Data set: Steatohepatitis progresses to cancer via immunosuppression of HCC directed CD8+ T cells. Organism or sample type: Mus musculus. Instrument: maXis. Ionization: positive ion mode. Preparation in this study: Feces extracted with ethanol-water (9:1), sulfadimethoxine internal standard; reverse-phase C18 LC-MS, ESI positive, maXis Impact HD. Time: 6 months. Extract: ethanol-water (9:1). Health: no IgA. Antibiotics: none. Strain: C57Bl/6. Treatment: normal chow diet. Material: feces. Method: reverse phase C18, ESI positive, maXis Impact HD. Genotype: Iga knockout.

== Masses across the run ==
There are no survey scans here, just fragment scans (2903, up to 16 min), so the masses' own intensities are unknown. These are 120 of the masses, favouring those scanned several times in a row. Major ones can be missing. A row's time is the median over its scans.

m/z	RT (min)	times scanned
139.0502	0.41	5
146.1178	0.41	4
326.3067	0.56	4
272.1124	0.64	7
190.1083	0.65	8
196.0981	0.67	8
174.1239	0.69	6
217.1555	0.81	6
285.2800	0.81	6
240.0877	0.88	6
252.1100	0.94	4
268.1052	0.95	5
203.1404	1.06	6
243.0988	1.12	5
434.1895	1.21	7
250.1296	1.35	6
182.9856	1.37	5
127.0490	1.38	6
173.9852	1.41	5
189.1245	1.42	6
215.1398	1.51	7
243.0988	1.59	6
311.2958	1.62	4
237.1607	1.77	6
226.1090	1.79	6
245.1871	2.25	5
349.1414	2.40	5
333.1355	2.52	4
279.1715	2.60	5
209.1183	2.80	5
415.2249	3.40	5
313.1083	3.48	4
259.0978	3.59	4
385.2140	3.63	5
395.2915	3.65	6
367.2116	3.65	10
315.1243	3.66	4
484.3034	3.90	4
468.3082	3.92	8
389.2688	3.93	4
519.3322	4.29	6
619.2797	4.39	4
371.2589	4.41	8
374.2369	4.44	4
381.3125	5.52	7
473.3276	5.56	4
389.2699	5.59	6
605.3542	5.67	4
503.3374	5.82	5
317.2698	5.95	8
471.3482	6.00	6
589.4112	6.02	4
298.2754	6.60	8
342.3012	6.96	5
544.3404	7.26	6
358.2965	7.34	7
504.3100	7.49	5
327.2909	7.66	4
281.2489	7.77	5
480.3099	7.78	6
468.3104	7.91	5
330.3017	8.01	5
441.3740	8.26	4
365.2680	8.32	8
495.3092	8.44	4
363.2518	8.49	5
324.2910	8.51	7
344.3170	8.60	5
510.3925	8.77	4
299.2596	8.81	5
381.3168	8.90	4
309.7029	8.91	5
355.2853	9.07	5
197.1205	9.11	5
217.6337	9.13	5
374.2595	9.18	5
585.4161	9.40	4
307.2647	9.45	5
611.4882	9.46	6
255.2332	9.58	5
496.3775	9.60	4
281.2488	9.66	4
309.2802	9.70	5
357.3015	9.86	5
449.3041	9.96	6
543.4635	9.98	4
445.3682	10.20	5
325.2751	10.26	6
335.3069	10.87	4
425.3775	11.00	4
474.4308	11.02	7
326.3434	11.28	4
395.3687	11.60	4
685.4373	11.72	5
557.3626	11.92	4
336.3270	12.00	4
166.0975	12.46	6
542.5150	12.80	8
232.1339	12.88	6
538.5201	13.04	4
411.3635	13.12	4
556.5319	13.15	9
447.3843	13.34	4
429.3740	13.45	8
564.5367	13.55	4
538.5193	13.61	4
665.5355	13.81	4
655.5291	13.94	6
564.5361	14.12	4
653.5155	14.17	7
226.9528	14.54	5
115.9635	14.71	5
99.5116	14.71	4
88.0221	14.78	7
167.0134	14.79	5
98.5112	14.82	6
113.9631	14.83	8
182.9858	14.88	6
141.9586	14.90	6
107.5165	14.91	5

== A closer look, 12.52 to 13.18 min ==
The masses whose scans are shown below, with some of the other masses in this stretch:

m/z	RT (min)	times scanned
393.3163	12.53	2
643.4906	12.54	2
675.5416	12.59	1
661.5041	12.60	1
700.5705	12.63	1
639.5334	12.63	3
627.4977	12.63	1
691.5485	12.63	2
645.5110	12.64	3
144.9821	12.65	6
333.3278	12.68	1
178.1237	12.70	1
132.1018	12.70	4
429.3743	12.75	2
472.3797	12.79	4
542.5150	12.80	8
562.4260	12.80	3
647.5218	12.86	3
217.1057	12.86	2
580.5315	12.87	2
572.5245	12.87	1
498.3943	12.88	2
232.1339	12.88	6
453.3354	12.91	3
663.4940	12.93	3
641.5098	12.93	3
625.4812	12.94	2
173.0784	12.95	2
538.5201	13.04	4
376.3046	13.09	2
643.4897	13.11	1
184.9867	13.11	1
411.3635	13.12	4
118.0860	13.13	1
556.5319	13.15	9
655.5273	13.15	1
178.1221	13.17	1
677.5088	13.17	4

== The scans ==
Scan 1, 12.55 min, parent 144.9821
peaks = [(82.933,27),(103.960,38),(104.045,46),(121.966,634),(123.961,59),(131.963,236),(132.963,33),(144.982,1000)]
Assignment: Likely inorganic or metal-containing ion.

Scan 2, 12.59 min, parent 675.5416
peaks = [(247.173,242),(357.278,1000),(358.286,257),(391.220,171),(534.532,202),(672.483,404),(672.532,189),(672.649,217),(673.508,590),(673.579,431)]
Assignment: Unassigned.

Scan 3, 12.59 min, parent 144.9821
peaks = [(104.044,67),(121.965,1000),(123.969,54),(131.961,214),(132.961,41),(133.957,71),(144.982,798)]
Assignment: Likely inorganic or metal-containing ion.

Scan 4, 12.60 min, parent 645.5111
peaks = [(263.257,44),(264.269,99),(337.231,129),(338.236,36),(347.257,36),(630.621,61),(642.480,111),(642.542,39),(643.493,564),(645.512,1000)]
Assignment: Ion formula probably C40H69O6+. This scan alone may not settle the call.

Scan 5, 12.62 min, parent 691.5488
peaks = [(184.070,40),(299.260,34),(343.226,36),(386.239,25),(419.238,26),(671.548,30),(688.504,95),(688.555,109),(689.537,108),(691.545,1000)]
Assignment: No annotation.

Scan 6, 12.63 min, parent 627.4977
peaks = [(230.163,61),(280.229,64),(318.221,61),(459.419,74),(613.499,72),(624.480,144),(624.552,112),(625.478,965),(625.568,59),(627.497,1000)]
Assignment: Ion formula probably C38H68NaO5+. Another ion of the same compound would help confirm this.

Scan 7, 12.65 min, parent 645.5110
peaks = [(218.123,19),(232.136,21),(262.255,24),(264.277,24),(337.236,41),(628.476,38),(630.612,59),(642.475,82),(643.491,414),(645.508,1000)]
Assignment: Ion formula probably C40H69O6+.

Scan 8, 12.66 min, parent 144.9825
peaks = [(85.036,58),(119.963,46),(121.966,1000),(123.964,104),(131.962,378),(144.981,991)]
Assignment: Likely inorganic or metal-containing ion.

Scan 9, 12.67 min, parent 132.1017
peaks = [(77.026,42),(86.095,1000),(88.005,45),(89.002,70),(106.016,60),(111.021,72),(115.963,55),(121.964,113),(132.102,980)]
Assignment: Ion formula probably C6H14NO2+. This scan alone may not settle the call.

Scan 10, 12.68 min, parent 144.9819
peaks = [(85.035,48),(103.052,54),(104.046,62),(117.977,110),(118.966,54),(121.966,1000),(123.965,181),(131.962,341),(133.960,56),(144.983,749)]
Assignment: Likely inorganic or metal-containing ion.

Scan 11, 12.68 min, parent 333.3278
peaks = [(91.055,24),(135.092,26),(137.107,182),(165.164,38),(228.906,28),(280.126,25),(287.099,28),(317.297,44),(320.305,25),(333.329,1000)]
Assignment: Ranked ion formulas (unconfirmed): C22H41N2+ 0.41. Fragments with one fitting formula: 165.164 C12H21+, 137.107 C8H13N2+, 135.092 C8H11N2+, 91.055 C7H7+.

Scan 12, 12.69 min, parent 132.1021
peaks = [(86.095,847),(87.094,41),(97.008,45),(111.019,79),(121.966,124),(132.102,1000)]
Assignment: Composition C6H14NO2+; not identified further. This scan alone may not settle the call.

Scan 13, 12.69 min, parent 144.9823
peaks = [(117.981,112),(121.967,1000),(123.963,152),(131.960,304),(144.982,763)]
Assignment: Likely inorganic or metal-containing ion.

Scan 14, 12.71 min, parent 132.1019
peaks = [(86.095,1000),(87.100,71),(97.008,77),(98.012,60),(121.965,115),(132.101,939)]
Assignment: Composition C6H14NO2+; not identified further. This scan alone may not settle the call.

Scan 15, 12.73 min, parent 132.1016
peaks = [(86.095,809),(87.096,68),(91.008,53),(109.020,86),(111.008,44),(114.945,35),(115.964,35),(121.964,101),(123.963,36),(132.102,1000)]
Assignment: Precursor loses CH2O2 to 86.095.

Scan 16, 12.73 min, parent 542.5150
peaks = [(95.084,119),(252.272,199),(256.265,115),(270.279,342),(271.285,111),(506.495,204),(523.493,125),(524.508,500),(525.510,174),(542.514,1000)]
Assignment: Composition C33H68NO4+; not identified further.

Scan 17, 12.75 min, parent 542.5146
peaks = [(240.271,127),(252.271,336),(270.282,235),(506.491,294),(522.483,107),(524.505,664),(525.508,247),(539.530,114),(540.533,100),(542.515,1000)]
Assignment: Likely formula C33H67NO4 ([M+H]+, ion C33H68NO4+).

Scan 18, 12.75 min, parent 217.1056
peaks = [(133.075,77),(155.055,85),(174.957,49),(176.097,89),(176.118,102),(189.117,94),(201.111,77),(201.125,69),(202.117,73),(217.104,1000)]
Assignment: Likely inorganic or metal-containing ion. This scan alone may not settle the call.

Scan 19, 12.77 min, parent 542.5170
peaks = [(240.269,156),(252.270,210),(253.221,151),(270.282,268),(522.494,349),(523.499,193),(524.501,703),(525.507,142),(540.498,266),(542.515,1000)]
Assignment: Composition C33H68NO4+; not identified further. This scan alone may not settle the call.

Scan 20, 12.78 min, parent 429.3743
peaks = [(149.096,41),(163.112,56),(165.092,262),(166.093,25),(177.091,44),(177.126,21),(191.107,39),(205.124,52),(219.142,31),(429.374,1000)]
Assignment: Likely formula C29H48O2 ([M+H]+, ion C29H49O2+).
Assigned peaks: 191.107 C12H15O2+; 177.091 C11H13O2+; 165.092 C10H13O2+; 163.112 C11H15O+; 149.096 C10H13O+

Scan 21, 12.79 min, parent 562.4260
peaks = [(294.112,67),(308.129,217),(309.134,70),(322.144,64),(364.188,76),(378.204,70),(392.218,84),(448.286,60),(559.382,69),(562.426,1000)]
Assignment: Ranked ion formulas (unconfirmed): C30H61NO6P+ 0.34.

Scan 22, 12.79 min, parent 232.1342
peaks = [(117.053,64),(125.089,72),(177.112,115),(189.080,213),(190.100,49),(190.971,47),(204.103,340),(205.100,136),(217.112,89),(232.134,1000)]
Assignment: Ion formula probably C14H18NO2+. This scan alone may not settle the call.

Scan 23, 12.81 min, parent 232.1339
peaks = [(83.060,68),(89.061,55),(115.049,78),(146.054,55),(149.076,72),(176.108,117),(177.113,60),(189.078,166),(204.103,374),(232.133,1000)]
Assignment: Ion formula probably C14H18NO2+.

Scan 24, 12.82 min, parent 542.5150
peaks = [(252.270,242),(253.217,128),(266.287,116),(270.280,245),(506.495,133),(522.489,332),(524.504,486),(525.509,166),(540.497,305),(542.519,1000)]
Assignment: Ranked ion formulas (unconfirmed): C33H68NO4+ 0.96. Top candidate: [M+H]+ of C33H67NO4. If C33H68NO4+: peaks explained: 524.504 C33H66NO3+, 270.280 C17H36NO+, 253.217 C16H29O2+.

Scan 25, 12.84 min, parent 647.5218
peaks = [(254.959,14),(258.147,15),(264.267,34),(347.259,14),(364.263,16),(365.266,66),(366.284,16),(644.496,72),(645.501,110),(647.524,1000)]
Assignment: No annotation.

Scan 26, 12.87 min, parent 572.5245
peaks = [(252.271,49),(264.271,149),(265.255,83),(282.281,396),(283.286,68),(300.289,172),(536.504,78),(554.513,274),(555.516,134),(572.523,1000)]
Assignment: Composition C34H70NO5+; not identified further. This scan alone may not settle the call.

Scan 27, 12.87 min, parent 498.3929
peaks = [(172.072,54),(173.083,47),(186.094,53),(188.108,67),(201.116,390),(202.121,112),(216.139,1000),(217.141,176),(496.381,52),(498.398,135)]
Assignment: Ion formula probably C30H53NNaO3+. Another ion of the same compound would help confirm this.

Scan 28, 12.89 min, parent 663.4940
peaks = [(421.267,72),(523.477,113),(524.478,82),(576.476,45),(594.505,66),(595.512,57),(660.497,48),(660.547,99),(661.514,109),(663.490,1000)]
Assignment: Composition C36H68N2NaO7+; not identified further. Another ion of the same compound would help confirm this.

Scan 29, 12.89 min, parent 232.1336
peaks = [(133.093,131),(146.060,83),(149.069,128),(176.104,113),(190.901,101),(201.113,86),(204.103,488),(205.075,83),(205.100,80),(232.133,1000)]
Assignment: Composition C14H18NO2+; not identified further. This scan alone may not settle the call.

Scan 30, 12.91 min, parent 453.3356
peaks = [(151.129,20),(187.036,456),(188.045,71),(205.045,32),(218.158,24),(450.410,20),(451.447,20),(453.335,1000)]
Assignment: Ion formula probably C30H45O3+. This scan alone may not settle the call.

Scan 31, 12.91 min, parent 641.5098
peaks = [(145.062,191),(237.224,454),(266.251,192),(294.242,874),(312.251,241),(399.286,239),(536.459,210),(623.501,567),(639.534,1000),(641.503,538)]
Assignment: Not annotated.

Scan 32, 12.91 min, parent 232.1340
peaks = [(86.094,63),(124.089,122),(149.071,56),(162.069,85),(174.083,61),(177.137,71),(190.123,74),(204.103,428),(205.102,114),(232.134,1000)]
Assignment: Ion formula probably C14H18NO2+.

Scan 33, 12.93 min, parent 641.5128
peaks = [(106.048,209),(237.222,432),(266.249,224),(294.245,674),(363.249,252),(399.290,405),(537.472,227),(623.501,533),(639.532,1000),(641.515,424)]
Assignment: Composition C36H69N2O7+; not identified further.

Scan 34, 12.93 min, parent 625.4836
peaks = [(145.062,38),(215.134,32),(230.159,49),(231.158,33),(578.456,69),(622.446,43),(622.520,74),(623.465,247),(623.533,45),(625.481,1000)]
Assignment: Ion formula probably C38H66NaO5+. Another ion of the same compound would help confirm this.

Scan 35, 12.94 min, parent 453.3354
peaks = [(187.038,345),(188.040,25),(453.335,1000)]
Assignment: Ion formula probably C28H46NaO3+.

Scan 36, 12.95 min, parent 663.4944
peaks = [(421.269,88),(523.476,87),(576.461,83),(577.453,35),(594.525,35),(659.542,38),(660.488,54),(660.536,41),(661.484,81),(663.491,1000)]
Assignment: Composition C36H68N2NaO7+; not identified further. Another ion of the same compound would help confirm this.

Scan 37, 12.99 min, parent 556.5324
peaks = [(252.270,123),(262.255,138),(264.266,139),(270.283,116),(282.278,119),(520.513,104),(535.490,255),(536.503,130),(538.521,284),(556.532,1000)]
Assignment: Ion formula probably C34H70NO4+.

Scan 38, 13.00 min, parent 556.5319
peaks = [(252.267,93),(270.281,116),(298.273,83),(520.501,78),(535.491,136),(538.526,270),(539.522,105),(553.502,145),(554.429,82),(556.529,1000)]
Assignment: Ion formula probably C34H70NO4+.

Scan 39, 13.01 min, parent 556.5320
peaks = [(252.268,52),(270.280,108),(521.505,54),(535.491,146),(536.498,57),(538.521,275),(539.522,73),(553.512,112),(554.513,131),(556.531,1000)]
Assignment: Composition C34H70NO4+; not identified further.

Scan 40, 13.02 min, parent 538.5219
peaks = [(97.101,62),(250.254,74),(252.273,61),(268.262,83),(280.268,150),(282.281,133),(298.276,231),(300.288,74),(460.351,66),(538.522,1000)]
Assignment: Fragments with one fitting formula: 97.101 C7H13+.

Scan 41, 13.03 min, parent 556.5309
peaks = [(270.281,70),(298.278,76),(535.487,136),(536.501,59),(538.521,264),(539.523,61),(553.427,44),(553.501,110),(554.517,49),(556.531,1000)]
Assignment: Likely formula C34H69NO4 ([M+H]+, ion C34H70NO4+).

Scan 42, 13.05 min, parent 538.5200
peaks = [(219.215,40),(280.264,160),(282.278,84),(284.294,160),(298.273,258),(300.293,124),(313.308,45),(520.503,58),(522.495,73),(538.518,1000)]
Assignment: Ion formula probably C34H68NO3+.

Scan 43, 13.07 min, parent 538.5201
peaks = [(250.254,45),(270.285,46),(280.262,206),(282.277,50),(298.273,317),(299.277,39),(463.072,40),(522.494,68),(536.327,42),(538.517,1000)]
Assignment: Ion formula probably C34H68NO3+.

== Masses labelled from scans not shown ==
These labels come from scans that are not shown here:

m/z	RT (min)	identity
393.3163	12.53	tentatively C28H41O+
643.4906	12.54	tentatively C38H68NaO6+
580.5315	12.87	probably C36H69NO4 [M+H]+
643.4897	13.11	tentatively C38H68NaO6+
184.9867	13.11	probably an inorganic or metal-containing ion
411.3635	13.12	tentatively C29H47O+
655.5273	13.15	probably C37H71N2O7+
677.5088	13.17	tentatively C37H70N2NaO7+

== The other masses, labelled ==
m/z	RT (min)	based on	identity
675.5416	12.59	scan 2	no label
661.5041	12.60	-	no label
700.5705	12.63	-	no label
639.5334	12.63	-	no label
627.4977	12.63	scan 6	tentatively C38H68NaO5+
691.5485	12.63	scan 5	no label
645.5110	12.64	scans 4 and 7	tentatively C40H69O6+
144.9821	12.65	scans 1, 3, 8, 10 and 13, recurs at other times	probably an inorganic or metal-containing ion (perhaps background, or a peak's tail)
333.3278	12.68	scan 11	no label
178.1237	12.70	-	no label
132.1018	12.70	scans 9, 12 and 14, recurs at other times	tentatively C6H14NO2+ (perhaps background, or a peak's tail)
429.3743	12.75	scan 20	probably C29H48O2 [M+H]+
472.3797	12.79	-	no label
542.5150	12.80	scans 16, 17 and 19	probably C33H67NO4 [M+H]+
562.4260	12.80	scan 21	no label
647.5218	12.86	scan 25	no label
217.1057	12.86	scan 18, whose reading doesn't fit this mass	no label
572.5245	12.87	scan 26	probably C34H70NO5+
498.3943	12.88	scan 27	tentatively C30H53NNaO3+
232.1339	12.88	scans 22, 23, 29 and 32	tentatively C14H18NO2+
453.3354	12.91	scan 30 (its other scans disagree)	tentatively C30H45O3+
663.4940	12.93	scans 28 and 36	probably C36H68N2NaO7+
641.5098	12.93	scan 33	probably C36H69N2O7+
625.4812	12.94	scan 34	tentatively C38H66NaO5+
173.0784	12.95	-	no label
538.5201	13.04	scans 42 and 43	tentatively C34H68NO3+
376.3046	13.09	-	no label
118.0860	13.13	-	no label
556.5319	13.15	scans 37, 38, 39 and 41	probably C34H69NO4 [M+H]+
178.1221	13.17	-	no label